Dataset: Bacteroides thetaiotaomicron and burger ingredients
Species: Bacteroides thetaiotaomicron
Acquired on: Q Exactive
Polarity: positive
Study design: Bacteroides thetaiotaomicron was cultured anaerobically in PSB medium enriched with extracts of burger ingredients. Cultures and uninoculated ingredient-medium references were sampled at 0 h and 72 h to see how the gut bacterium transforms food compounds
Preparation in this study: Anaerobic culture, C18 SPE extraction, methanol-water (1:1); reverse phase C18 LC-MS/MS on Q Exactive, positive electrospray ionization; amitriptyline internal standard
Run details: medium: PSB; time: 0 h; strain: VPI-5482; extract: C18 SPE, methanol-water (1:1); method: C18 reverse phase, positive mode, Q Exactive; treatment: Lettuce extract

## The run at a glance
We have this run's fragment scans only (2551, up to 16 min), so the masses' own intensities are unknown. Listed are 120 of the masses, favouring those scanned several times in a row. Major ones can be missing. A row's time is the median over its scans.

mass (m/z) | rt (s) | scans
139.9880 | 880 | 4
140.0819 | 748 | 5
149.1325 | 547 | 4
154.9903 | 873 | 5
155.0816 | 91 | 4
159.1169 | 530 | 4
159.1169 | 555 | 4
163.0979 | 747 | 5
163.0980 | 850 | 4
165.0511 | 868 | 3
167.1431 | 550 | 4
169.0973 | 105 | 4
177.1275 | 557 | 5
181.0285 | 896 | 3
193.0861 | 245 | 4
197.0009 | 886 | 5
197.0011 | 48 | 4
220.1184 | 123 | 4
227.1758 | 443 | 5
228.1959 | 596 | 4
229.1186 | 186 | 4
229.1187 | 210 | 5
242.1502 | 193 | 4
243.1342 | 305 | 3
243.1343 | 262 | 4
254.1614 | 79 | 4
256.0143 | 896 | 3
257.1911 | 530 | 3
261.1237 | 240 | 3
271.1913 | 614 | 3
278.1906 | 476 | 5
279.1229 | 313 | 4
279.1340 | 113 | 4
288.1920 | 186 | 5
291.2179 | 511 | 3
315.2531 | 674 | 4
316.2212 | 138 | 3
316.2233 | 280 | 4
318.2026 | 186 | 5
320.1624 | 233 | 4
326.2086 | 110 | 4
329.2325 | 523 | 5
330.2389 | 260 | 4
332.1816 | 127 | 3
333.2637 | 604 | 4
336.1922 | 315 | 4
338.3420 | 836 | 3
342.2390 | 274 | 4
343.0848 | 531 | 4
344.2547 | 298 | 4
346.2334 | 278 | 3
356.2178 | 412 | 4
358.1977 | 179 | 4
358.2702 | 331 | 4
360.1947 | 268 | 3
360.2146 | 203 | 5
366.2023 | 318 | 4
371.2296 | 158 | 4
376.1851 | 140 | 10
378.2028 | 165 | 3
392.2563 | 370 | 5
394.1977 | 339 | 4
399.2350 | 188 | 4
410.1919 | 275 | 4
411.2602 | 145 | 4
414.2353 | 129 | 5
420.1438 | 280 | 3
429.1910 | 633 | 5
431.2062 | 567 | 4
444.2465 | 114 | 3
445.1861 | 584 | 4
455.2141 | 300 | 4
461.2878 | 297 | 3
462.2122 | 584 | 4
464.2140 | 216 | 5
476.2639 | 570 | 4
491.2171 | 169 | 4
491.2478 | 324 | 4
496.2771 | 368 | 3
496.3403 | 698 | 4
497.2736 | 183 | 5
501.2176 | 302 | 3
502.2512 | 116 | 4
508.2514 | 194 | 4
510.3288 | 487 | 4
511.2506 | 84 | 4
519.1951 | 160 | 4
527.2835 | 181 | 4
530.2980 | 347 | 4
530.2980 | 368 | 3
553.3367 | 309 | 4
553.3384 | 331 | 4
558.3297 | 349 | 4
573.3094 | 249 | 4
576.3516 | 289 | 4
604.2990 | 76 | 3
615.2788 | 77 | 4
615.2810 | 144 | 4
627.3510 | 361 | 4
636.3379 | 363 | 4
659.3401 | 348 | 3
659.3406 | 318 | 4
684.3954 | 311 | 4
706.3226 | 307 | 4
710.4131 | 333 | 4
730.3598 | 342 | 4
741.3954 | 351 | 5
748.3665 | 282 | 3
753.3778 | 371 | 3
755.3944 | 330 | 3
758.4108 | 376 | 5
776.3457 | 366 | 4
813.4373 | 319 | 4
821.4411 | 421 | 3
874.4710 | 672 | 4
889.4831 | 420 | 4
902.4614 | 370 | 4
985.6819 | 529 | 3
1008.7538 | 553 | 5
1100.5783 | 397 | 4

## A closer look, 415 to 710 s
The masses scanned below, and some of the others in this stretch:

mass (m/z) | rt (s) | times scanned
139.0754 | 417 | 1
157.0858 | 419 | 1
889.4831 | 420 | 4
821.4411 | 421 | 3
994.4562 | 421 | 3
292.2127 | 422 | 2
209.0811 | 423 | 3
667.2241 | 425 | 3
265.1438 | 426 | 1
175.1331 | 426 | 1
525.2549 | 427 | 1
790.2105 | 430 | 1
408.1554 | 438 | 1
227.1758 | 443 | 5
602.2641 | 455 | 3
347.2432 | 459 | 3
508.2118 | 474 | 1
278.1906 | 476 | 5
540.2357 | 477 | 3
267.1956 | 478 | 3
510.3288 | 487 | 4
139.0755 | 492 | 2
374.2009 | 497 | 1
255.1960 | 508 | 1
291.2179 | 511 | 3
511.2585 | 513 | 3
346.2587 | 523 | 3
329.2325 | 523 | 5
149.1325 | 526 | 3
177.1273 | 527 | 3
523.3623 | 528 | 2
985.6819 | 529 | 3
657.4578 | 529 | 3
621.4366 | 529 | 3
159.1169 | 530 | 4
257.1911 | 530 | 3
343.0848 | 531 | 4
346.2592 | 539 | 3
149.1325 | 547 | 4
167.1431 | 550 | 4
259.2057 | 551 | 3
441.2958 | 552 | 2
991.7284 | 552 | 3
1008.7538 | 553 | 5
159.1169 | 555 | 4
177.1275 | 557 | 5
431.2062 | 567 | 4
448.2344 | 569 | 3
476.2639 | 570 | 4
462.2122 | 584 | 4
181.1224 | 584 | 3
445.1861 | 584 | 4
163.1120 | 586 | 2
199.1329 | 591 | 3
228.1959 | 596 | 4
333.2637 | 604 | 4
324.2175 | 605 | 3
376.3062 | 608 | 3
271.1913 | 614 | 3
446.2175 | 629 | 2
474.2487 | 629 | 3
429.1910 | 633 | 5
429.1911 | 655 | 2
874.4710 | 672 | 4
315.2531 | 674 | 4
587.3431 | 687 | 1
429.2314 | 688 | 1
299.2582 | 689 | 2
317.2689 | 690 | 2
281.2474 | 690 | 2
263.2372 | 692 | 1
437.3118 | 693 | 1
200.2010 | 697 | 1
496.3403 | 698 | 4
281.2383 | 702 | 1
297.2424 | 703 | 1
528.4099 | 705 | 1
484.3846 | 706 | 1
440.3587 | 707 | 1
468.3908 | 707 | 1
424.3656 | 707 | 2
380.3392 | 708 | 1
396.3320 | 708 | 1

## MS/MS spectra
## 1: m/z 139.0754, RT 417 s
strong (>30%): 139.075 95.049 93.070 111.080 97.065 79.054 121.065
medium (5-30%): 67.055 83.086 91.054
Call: The ion is C8H11O2+. (p = 1.00).
Annotated peaks: 67.055 = C5H7+ (C3H4O2 lost) | 79.054 = C6H7+ (C2H4O2 lost) | 83.086 = C6H11+ (C2O2 lost) | 91.054 = C7H7+ (CH4O2 lost) | 93.070 = C7H9+ (CH2O2 lost) | 95.049 = C6H7O+ (C2H4O lost) | 97.065 = C6H9O+ (C2H2O lost) | 111.080 = C7H11O+ (CO lost) | 121.065 = C8H9O+ (H2O lost) | 139.075 = precursor

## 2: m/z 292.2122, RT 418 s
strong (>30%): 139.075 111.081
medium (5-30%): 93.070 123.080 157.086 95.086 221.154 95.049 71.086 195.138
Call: C14H30NO5+; most likely C14H26O5 as [M+NH4]+. No structure assigned. (p = 0.94).
Candidates for C14H26O5 [M+NH4]+, with the chance of each: CCCCCC(O)C1CC(O)C(CCCC(=O)O)O1 (15%) | something else (85%)
Annotated peaks: 71.086 = C5H11+ | 93.070 = C7H9+ | 95.049 = C6H7O+ | 95.086 = C7H11+ | 111.081 = C7H11O+ | 123.080 = C8H11O+ | 139.075 = C8H11O2+ | 157.086 = C8H13O3+ | 195.138 = C12H19O2+ | 221.154 = C14H21O2+

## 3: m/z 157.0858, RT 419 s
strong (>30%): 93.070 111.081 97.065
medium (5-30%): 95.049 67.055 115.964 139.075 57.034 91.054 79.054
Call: The ion is C8H13O3+. (p = 1.00).
Annotated peaks: 57.034 = C3H5O+ | 67.055 = C5H7+ (C3H6O3 lost) | 79.054 = C6H7+ (C2H6O3 lost) | 91.054 = C7H7+ | 93.070 = C7H9+ (CH2O2 + H2O lost) | 95.049 = C6H7O+ (C2H6O2 lost) | 97.065 = C6H9O+ (C2H4O2 lost) | 111.081 = C7H11O+ (CH2O2 lost) | 139.075 = C8H11O2+ (H2O lost)

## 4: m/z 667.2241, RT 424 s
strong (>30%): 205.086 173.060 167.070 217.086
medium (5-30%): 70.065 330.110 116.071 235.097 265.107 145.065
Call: By mass alone: 116.071 C5H10NO2+, 70.065 C4H8N+. Commonly read as 70.065 (proline immonium), though other structures fit. Formula: undetermined. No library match.

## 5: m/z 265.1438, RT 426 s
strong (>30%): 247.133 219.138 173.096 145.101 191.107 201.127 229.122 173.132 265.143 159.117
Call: The ion is C15H21O4+. (p = 1.00). Likely class: Prenol lipids.
Annotated peaks: 145.101 = C11H13+ | 159.117 = C12H15+ | 173.096 = C12H13O+ (C3H8O3 lost) | 173.132 = C13H17+ (C2H4O4 lost) | 191.107 = C12H15O2+ (C3H6O2 lost) | 201.127 = C14H17O+ (CH2O2 + H2O lost) | 219.138 = C14H19O2+ (CH2O2 lost) | 229.122 = C15H17O2+ (2 H2O lost) | 247.133 = C15H19O3+ (H2O lost) | 265.143 = precursor

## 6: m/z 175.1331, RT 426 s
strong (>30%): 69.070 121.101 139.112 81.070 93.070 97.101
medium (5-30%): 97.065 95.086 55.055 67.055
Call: C9H19O3+; most likely C9H18O3 as [M+H]+. No structure assigned. (p = 0.98).
Candidates for C9H18O3 [M+H]+, with the chance of each: 9-Hydroxynonanoic acid, O=C(O)CCCCCCCCO (11%) | Nonanoic acid, 3-hydroxy-, (S)-, CCCCCCC(O)CC(=O)O (4%) | something else (85%)
Annotated peaks: 55.055 = C4H7+ | 67.055 = C5H7+ | 69.070 = C5H9+ | 81.070 = C6H9+ | 93.070 = C7H9+ | 95.086 = C7H11+ | 97.065 = C6H9O+ | 97.101 = C7H13+ (C2H6O3 lost) | 121.101 = C9H13+ (3 H2O lost) | 139.112 = C9H15O+ (2 H2O lost)

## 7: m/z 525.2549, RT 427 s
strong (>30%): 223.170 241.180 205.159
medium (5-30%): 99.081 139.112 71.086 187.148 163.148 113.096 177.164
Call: The ion is C23H41O13+. (p = 0.95). Likely class: Fatty Acyls.
Annotated peaks: 71.086 = C5H11+ | 99.081 = C6H11O+ | 113.096 = C7H13O+ | 139.112 = C9H15O+ | 163.148 = C12H19+ | 177.164 = C13H21+ | 187.148 = C14H19+ | 205.159 = C14H21O+ | 223.170 = C14H23O2+ | 241.180 = C14H25O3+

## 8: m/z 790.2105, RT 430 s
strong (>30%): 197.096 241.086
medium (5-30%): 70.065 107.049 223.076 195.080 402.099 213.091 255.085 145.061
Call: By mass alone: 145.061 C5H9N2O3+, 107.049 C7H7O+, 70.065 C4H8N+. Commonly read as 70.065 (proline immonium), though other structures fit. Formula: undetermined. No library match.

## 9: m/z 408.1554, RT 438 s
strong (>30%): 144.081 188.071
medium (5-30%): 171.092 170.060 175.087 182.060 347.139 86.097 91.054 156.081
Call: Ranked ion formulas (unconfirmed): C22H22N3O5+ 0.76. The first would be C22H21N3O5 as [M+H]+. If C22H22N3O5+: fragment formulas: 347.139 C21H19N2O3+, 188.071 C11H10NO2+, 182.060 C12H8NO+, 175.087 C10H11N2O+, 171.092 C11H11N2+, 170.060 C11H8NO+, 156.081 C11H10N+, 144.081 C10H10N+, 91.054 C7H7+, 86.097 C5H12N+. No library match.

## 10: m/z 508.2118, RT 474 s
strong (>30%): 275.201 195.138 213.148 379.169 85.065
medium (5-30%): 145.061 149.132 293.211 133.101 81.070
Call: Precursor loses C5H7NO3 to 379.169. By mass alone: 149.132 C11H17+, 145.061 C5H9N2O3+, 133.101 C10H13+, 85.065 C5H9O+, 81.070 C6H9+. Ranked ion formulas (unconfirmed): C24H34N3O7S+ 0.47; C18H35N3NaO12+ 0.45. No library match.

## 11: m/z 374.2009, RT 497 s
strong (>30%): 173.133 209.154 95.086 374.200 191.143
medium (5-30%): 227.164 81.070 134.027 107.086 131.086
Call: Ranked ion formulas (unconfirmed): C18H32NO5S+ 0.54. The first would be C18H31NO5S as [M+H]+. If C18H32NO5S+: fragment formulas: 227.164 C13H23O3+, 209.154 C13H21O2+, 191.143 C13H19O+, 173.133 C13H17+, 134.027 C4H8NO2S+, 131.086 C10H11+, 107.086 C8H11+, 95.086 C7H11+, 81.070 C6H9+. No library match.

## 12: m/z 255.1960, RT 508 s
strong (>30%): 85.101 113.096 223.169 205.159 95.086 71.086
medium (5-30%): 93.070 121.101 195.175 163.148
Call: C15H27O3+; most likely C15H26O3 as [M+H]+. No structure assigned. (p = 0.79).
Annotated peaks: 71.086 = C5H11+ | 85.101 = C6H13+ | 93.070 = C7H9+ | 95.086 = C7H11+ | 113.096 = C7H13O+ | 121.101 = C9H13+ | 163.148 = C12H19+ (C3H8O3 lost) | 195.175 = C13H23O+ (C2H4O2 lost) | 205.159 = C14H21O+ | 223.169 = C14H23O2+ (CH4O lost)

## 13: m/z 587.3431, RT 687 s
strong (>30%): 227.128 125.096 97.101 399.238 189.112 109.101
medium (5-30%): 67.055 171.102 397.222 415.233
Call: Best ion formula, uncertain: C30H51O11+. (p = 0.62).
Annotated peaks: 67.055 = C5H7+ | 97.101 = C7H13+ | 109.101 = C8H13+ | 125.096 = C8H13O+ | 171.102 = C9H15O3+ | 189.112 = C9H17O4+ | 227.128 = C12H19O4+ | 397.222 = C21H33O7+ | 399.238 = C21H35O7+ | 415.233 = C21H35O8+

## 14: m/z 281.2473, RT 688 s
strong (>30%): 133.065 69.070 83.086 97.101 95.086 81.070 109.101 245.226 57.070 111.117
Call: The ion is C18H33O2+. (p = 1.00).
Annotated peaks: 57.070 = C4H9+ | 69.070 = C5H9+ | 81.070 = C6H9+ | 83.086 = C6H11+ | 95.086 = C7H11+ | 97.101 = C7H13+ | 109.101 = C8H13+ | 111.117 = C8H15+ | 245.226 = C18H29+ (2 H2O lost)

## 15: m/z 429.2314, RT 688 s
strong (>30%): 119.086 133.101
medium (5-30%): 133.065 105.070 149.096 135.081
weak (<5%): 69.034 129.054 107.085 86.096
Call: By mass alone: 149.096 C10H13O+, 135.081 C9H11O+, 133.101 C10H13+, 119.086 C9H11+, 105.070 C8H9+. Ranked ion formulas (unconfirmed): C22H37O6S+ 0.21. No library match. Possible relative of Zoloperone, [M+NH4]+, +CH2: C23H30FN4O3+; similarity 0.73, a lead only.

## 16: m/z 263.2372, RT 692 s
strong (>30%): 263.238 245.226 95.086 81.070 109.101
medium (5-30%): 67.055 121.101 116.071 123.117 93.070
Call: Precursor loses H2O to 245.226. By mass alone: 123.117 C9H15+, 121.101 C9H13+, 109.101 C8H13+, 95.086 C7H11+, 93.070 C7H9+, 81.070 C6H9+, 67.055 C5H7+. Formula: undetermined. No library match.

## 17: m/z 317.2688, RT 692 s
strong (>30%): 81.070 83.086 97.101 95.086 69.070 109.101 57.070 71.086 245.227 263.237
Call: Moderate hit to 9,10-Dihydroxystearic acid, CCCCCCCCC(O)C(O)CCCCCCCC(=O)O; C18H36O4 as [M+H]+. The formula is firmer than the structure. Branching and double-bond position are not determined by this spectrum. Belongs to Fatty Acyls.
Annotated peaks: 57.070 = C4H9+ | 69.070 = C5H9+ | 71.086 = C5H11+ | 81.070 = C6H9+ | 83.086 = C6H11+ | 95.086 = C7H11+ | 97.101 = C7H13+ | 109.101 = C8H13+ | 263.237 = C18H31O+ (3 H2O lost)

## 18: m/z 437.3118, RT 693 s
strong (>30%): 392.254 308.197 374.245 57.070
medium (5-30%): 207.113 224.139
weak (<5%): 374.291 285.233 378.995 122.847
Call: Best ion formula, uncertain: C23H41N4O4+. (p = 0.54).
Annotated peaks: 57.070 = C4H9+ | 207.113 = C11H15N2O2+ | 224.139 = C11H18N3O2+ | 308.197 = C16H26N3O3+ | 374.245 = C21H32N3O3+ | 392.254 = C21H34N3O4+ (C2H7N lost)

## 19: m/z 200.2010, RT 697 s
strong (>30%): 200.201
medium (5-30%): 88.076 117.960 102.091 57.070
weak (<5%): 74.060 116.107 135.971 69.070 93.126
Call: [M+H]+ of C12H25NO; probably Dodecanamide, CCCCCCCCCCCC(N)=O or a near isomer. (p = 0.79). Likely class: Fatty Acyls.
Annotated peaks: 57.070 = C4H9+ | 69.070 = C5H9+ | 74.060 = C3H8NO+ | 88.076 = C4H10NO+ | 102.091 = C5H12NO+ (C7H14 lost) | 116.107 = C6H14NO+ (C6H12 lost) | 200.201 = precursor

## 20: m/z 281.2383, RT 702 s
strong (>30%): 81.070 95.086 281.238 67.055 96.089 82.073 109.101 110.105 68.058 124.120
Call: Best ion formula, uncertain: C18H31O2+. The selected precursor is its M+2 isotope peak.

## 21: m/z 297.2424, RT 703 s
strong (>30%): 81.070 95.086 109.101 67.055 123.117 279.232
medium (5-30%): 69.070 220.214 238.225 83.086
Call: Tentatively the lipid FA 18:1;O2 (C18H34O4, [M+H-H2O]+). (p = 0.54).
Annotated peaks: 67.055 = C5H7+ | 69.070 = C5H9+ | 81.070 = C6H9+ | 83.086 = C6H11+ | 95.086 = C7H11+ | 109.101 = C8H13+ | 123.117 = C9H15+ | 279.232 = C18H31O2+ (H2O lost)

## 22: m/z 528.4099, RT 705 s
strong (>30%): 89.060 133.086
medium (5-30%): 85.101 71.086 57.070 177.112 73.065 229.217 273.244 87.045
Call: [M+NH4]+ of C26H54O9; probably CCCCCCCCCCOCCOCCOCCOCCOCCOCCOCCOCCO or a near isomer. (p = 0.71). Likely class: Organooxygen compounds.
Annotated peaks: 57.070 = C4H9+ | 71.086 = C5H11+ | 73.065 = C4H9O+ | 85.101 = C6H13+ | 87.045 = C4H7O2+ | 89.060 = C4H9O2+ | 133.086 = C6H13O3+ | 177.112 = C8H17O4+ | 229.217 = C14H29O2+

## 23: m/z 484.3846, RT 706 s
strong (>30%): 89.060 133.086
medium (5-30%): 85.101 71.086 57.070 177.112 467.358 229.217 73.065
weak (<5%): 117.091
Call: [M+NH4]+ of C24H50O8; a weak lead is CCCCCCCCCCOCCOCCOCCOCCOCCOCCOCCO or something close to it. (p = 0.68). Likely class: Organooxygen compounds.
Annotated peaks: 57.070 = C4H9+ | 71.086 = C5H11+ | 73.065 = C4H9O+ | 85.101 = C6H13+ | 89.060 = C4H9O2+ | 117.091 = C6H13O2+ | 133.086 = C6H13O3+ | 177.112 = C8H17O4+ | 229.217 = C14H29O2+ | 467.358 = C24H51O8+ (NH3 lost)

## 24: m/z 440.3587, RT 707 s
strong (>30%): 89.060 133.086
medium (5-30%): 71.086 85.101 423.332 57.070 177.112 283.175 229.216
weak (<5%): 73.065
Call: [M+NH4]+ of C22H46O7; a weak lead is CCCCCCCCCCOCCOCCOCCOCCOCCOCCO or something close to it. (p = 0.64). Likely class: Organooxygen compounds.
Annotated peaks: 57.070 = C4H9+ | 71.086 = C5H11+ | 73.065 = C4H9O+ | 85.101 = C6H13+ | 89.060 = C4H9O2+ | 133.086 = C6H13O3+ | 177.112 = C8H17O4+ | 229.216 = C14H29O2+ | 283.175 = C12H27O7+ | 423.332 = C22H47O7+ (NH3 lost)

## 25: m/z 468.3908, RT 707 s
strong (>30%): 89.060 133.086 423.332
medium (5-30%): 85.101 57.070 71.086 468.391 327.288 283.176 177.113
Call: [M+NH4]+ of C24H50O7; a weak lead is Hexaethylene glycol monododecyl ether, CCCCCCCCCCCCOCCOCCOCCOCCOCCOCCO or something close to it. (p = 0.64).
Annotated peaks: 57.070 = C4H9+ | 71.086 = C5H11+ | 85.101 = C6H13+ | 283.176 = C12H27O7+ | 423.332 = C22H47O7+ (C2H7N lost) | 468.391 = precursor

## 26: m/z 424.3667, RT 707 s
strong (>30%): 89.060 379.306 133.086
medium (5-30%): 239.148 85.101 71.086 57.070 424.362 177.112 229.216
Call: By mass alone: 133.086 C6H13O3+, 89.060 C4H9O2+, 85.101 C6H13+, 71.086 C5H11+, 57.070 C4H9+. Commonly read as 133.086 (polyethylene glycol unit), 89.060 (polyethylene glycol unit), though other structures fit. Formula: undetermined. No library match.

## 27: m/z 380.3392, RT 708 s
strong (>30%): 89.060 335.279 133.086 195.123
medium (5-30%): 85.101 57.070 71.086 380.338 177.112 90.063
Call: [M+NH4]+ of C20H42O5; probably 3,6,9,12-Tetraoxatetracosan-1-ol, CCCCCCCCCCCCOCCOCCOCCOCCO or a near isomer. (p = 0.78). Likely class: Organooxygen compounds.
Annotated peaks: 57.070 = C4H9+ | 71.086 = C5H11+ | 85.101 = C6H13+ | 195.123 = C8H19O5+ | 335.279 = C18H39O5+ (C2H7N lost) | 380.338 = precursor

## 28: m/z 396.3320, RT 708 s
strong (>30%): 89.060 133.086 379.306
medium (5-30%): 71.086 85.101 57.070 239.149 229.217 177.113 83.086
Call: [M+NH4]+ of C20H42O6; a weak lead is 2-[2-[2-[2-(2-decoxyethoxy)ethoxy]ethoxy]ethoxy]ethanol, CCCCCCCCCCOCCOCCOCCOCCOCCO or something close to it. (p = 0.52). Likely class: Organooxygen compounds.
Annotated peaks: 57.070 = C4H9+ | 71.086 = C5H11+ | 83.086 = C6H11+ | 85.101 = C6H13+ | 89.060 = C4H9O2+ | 133.086 = C6H13O3+ | 177.113 = C8H17O4+ | 239.149 = C10H23O6+ | 379.306 = C20H43O6+ (NH3 lost)

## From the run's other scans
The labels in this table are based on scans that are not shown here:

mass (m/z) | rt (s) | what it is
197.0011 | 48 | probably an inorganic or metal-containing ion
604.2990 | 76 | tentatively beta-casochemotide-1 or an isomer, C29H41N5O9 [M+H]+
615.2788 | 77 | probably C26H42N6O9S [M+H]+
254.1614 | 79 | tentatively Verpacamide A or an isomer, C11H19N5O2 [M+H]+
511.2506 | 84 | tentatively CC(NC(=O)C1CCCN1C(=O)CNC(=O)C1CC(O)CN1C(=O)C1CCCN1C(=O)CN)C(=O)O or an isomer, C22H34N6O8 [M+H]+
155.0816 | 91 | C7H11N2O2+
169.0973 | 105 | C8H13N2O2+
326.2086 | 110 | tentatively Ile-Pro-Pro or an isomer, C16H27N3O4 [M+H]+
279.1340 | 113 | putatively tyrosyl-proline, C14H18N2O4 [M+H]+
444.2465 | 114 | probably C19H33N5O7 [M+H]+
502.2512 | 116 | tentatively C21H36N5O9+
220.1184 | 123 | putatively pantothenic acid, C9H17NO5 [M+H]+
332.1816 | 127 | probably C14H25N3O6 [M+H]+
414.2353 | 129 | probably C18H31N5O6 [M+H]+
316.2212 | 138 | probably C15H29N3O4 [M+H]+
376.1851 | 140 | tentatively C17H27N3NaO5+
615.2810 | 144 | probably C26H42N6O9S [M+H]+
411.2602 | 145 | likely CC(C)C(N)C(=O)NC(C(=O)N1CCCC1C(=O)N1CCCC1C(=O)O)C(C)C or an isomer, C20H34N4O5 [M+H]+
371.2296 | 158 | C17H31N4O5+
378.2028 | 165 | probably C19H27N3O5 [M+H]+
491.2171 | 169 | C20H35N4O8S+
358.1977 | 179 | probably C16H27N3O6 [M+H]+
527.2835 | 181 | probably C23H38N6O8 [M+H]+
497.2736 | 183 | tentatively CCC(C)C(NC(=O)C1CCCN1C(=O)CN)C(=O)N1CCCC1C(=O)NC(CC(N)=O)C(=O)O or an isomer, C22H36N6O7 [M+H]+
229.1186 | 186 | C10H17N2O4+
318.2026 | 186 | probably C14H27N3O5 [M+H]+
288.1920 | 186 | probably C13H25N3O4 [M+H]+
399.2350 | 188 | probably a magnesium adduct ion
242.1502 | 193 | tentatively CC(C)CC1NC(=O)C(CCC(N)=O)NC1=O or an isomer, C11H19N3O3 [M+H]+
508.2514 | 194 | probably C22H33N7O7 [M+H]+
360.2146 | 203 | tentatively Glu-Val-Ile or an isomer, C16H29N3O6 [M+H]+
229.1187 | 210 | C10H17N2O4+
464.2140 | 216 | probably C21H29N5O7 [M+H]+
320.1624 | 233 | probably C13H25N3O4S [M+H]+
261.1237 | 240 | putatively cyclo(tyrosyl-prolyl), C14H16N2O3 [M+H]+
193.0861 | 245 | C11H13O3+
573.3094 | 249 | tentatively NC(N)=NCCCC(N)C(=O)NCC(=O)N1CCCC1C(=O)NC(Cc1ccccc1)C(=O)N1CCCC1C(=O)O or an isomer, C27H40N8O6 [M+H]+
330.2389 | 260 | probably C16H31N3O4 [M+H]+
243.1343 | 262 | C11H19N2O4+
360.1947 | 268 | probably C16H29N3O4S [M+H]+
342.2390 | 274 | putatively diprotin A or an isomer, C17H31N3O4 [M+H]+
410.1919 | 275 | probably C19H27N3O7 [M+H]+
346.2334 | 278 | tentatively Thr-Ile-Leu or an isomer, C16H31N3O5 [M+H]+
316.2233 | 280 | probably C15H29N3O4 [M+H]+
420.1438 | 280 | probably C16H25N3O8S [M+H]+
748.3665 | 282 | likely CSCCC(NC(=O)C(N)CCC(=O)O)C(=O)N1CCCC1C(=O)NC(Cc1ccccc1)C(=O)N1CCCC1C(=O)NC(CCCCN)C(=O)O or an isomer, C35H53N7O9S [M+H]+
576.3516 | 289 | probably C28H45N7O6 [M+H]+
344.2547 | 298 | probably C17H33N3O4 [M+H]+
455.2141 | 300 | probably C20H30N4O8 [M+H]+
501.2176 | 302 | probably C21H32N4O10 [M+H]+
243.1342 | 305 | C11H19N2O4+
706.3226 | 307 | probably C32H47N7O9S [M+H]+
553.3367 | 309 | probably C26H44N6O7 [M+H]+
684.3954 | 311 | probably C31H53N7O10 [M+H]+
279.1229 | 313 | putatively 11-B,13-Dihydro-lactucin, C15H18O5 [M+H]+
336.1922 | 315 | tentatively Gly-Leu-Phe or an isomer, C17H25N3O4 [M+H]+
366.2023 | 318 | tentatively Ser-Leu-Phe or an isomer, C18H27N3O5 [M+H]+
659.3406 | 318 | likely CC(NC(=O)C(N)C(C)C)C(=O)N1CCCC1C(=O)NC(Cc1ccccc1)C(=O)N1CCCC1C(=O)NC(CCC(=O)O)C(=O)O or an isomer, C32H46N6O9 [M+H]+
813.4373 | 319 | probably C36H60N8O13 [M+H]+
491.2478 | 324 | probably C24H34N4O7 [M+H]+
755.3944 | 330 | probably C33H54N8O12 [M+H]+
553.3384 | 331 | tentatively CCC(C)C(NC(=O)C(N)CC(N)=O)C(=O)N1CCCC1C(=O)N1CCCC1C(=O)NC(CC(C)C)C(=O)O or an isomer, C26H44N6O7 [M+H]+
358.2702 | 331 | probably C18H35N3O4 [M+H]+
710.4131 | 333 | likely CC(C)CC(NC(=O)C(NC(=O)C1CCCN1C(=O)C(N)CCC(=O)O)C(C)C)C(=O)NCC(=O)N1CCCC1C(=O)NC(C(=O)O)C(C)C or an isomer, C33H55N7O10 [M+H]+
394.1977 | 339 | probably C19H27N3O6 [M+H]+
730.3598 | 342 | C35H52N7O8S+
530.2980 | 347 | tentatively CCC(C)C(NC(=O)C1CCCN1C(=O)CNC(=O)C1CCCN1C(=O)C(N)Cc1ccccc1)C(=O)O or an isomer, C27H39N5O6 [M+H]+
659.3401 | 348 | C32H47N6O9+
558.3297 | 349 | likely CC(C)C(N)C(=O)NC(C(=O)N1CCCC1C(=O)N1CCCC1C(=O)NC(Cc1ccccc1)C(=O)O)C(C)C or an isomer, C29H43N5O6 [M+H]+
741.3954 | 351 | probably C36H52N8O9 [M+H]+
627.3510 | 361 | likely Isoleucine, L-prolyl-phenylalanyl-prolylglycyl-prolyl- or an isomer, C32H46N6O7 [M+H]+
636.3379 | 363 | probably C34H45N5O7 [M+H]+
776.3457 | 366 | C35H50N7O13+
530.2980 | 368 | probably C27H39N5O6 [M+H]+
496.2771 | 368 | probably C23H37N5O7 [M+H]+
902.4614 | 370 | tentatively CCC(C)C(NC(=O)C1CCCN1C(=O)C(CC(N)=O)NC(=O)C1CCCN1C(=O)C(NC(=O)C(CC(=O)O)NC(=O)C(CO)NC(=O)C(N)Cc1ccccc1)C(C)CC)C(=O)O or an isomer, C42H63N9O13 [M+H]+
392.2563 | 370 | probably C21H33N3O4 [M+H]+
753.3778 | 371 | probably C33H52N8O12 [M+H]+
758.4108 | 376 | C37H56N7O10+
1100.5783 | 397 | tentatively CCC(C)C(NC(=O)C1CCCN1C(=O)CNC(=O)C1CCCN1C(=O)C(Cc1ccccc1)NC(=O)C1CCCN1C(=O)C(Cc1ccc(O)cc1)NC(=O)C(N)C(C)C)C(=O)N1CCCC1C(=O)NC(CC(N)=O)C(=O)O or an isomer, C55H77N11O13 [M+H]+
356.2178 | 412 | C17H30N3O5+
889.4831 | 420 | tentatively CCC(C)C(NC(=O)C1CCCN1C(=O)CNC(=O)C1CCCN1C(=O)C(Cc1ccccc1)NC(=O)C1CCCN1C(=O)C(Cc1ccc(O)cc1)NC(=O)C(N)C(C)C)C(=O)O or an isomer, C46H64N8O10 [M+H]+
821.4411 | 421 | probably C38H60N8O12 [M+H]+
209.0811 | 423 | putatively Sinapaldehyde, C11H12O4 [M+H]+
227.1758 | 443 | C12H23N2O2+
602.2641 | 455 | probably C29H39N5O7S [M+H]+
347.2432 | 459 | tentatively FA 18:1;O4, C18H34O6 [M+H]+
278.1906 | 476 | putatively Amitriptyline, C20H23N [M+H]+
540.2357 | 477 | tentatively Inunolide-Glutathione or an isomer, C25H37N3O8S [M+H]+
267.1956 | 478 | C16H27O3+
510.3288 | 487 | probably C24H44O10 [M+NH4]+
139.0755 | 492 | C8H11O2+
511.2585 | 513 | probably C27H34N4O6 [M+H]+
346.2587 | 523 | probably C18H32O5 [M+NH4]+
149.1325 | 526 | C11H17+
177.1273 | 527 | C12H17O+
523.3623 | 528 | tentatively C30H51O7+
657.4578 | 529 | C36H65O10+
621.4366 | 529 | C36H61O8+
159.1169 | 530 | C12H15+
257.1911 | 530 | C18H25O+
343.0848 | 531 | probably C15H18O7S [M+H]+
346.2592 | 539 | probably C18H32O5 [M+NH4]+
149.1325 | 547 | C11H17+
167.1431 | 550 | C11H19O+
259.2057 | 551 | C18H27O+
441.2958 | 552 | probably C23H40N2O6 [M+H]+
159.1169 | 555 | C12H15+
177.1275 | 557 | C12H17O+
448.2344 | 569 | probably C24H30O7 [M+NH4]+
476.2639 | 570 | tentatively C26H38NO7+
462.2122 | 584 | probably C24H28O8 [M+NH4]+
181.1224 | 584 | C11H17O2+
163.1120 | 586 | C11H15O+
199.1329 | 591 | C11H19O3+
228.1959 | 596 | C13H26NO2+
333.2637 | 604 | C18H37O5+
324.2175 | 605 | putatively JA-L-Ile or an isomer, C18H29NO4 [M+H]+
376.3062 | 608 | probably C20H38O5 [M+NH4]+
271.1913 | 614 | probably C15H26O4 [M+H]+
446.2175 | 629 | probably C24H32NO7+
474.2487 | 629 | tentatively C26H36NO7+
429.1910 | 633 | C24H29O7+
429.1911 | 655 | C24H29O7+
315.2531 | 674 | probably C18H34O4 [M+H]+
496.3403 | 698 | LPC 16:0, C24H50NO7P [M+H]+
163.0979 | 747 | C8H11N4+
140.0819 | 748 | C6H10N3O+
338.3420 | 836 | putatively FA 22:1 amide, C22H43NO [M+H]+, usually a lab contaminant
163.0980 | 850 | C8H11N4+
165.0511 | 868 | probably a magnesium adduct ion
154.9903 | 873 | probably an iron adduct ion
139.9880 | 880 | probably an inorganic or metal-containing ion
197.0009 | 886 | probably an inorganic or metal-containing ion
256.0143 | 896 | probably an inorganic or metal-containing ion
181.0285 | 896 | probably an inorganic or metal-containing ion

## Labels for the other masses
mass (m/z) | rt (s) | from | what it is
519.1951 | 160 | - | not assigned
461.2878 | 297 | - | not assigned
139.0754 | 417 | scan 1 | C8H11O2+
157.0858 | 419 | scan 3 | C8H13O3+
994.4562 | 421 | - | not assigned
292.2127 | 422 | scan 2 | probably C14H26O5 [M+NH4]+
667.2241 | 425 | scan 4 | not assigned
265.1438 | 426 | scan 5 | C15H21O4+
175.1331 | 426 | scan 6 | probably C9H18O3 [M+H]+
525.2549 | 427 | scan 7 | C23H41O13+
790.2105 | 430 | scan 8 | not assigned
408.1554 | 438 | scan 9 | not assigned
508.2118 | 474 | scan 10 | not assigned
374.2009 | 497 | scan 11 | not assigned
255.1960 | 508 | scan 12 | probably C15H26O3 [M+H]+
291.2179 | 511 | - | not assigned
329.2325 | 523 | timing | probably [M+H]+ of the molecule that gives 346.2587 (C18H32O5)
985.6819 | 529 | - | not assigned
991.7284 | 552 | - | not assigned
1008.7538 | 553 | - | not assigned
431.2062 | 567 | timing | probably [M+H]+ of the molecule that gives 448.2344 (C24H30O7)
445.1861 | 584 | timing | probably [M+H]+ of the molecule that gives 462.2122 (C24H28O8)
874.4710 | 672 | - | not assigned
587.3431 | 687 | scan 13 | tentatively C30H51O11+
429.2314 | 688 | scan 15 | not assigned
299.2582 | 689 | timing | probably [M+H-H2O]+ of the molecule that gives 317.2689 (tentatively 9,10-Dihydroxystearic acid or an isomer)
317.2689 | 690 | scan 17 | tentatively 9,10-Dihydroxystearic acid or an isomer, C18H36O4 [M+H]+
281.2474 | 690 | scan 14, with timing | probably [M+H-2H2O]+ of the molecule that gives 317.2689 (tentatively 9,10-Dihydroxystearic acid or an isomer)
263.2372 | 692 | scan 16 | not assigned
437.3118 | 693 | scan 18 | tentatively C23H41N4O4+
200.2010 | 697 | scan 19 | likely Dodecanamide or an isomer, C12H25NO [M+H]+, usually a lab contaminant
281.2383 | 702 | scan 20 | perhaps an isotope peak of C18H31O2+
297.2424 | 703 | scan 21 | tentatively FA 18:1;O2, C18H34O4 [M+H-H2O]+
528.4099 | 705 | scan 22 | likely CCCCCCCCCCOCCOCCOCCOCCOCCOCCOCCOCCO or an isomer, C26H54O9 [M+NH4]+, usually a lab contaminant
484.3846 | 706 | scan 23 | tentatively CCCCCCCCCCOCCOCCOCCOCCOCCOCCOCCO or an isomer, C24H50O8 [M+NH4]+, usually a lab contaminant
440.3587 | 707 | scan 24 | tentatively CCCCCCCCCCOCCOCCOCCOCCOCCOCCO or an isomer, C22H46O7 [M+NH4]+, usually a lab contaminant
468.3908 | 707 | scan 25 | tentatively Hexaethylene glycol monododecyl ether or an isomer, C24H50O7 [M+NH4]+, usually a lab contaminant
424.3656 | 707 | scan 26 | not assigned
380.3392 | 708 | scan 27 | likely 3,6,9,12-Tetraoxatetracosan-1-ol or an isomer, C20H42O5 [M+NH4]+, usually a lab contaminant
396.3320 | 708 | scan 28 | tentatively 2-[2-[2-[2-(2-decoxyethoxy)ethoxy]ethoxy]ethoxy]ethanol or an isomer, C20H42O6 [M+NH4]+, usually a lab contaminant

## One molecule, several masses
- At 523 s, 2 masses probably come from one molecule, C18H32O5: 346.2587 [M+NH4]+ and 329.2325 [M+H]+.
- At 569 s, 2 masses probably come from one molecule, C24H30O7: 448.2344 [M+NH4]+ and 431.2062 [M+H]+.
- At 584 s, 2 masses probably come from one molecule, C24H28O8: 462.2122 [M+NH4]+ and 445.1861 [M+H]+.
- At 690 s, 3 masses probably come from one molecule, tentatively 9,10-Dihydroxystearic acid or an isomer (C18H36O4): 317.2689 [M+H]+, 299.2582 [M+H-H2O]+ and 281.2474 [M+H-2H2O]+.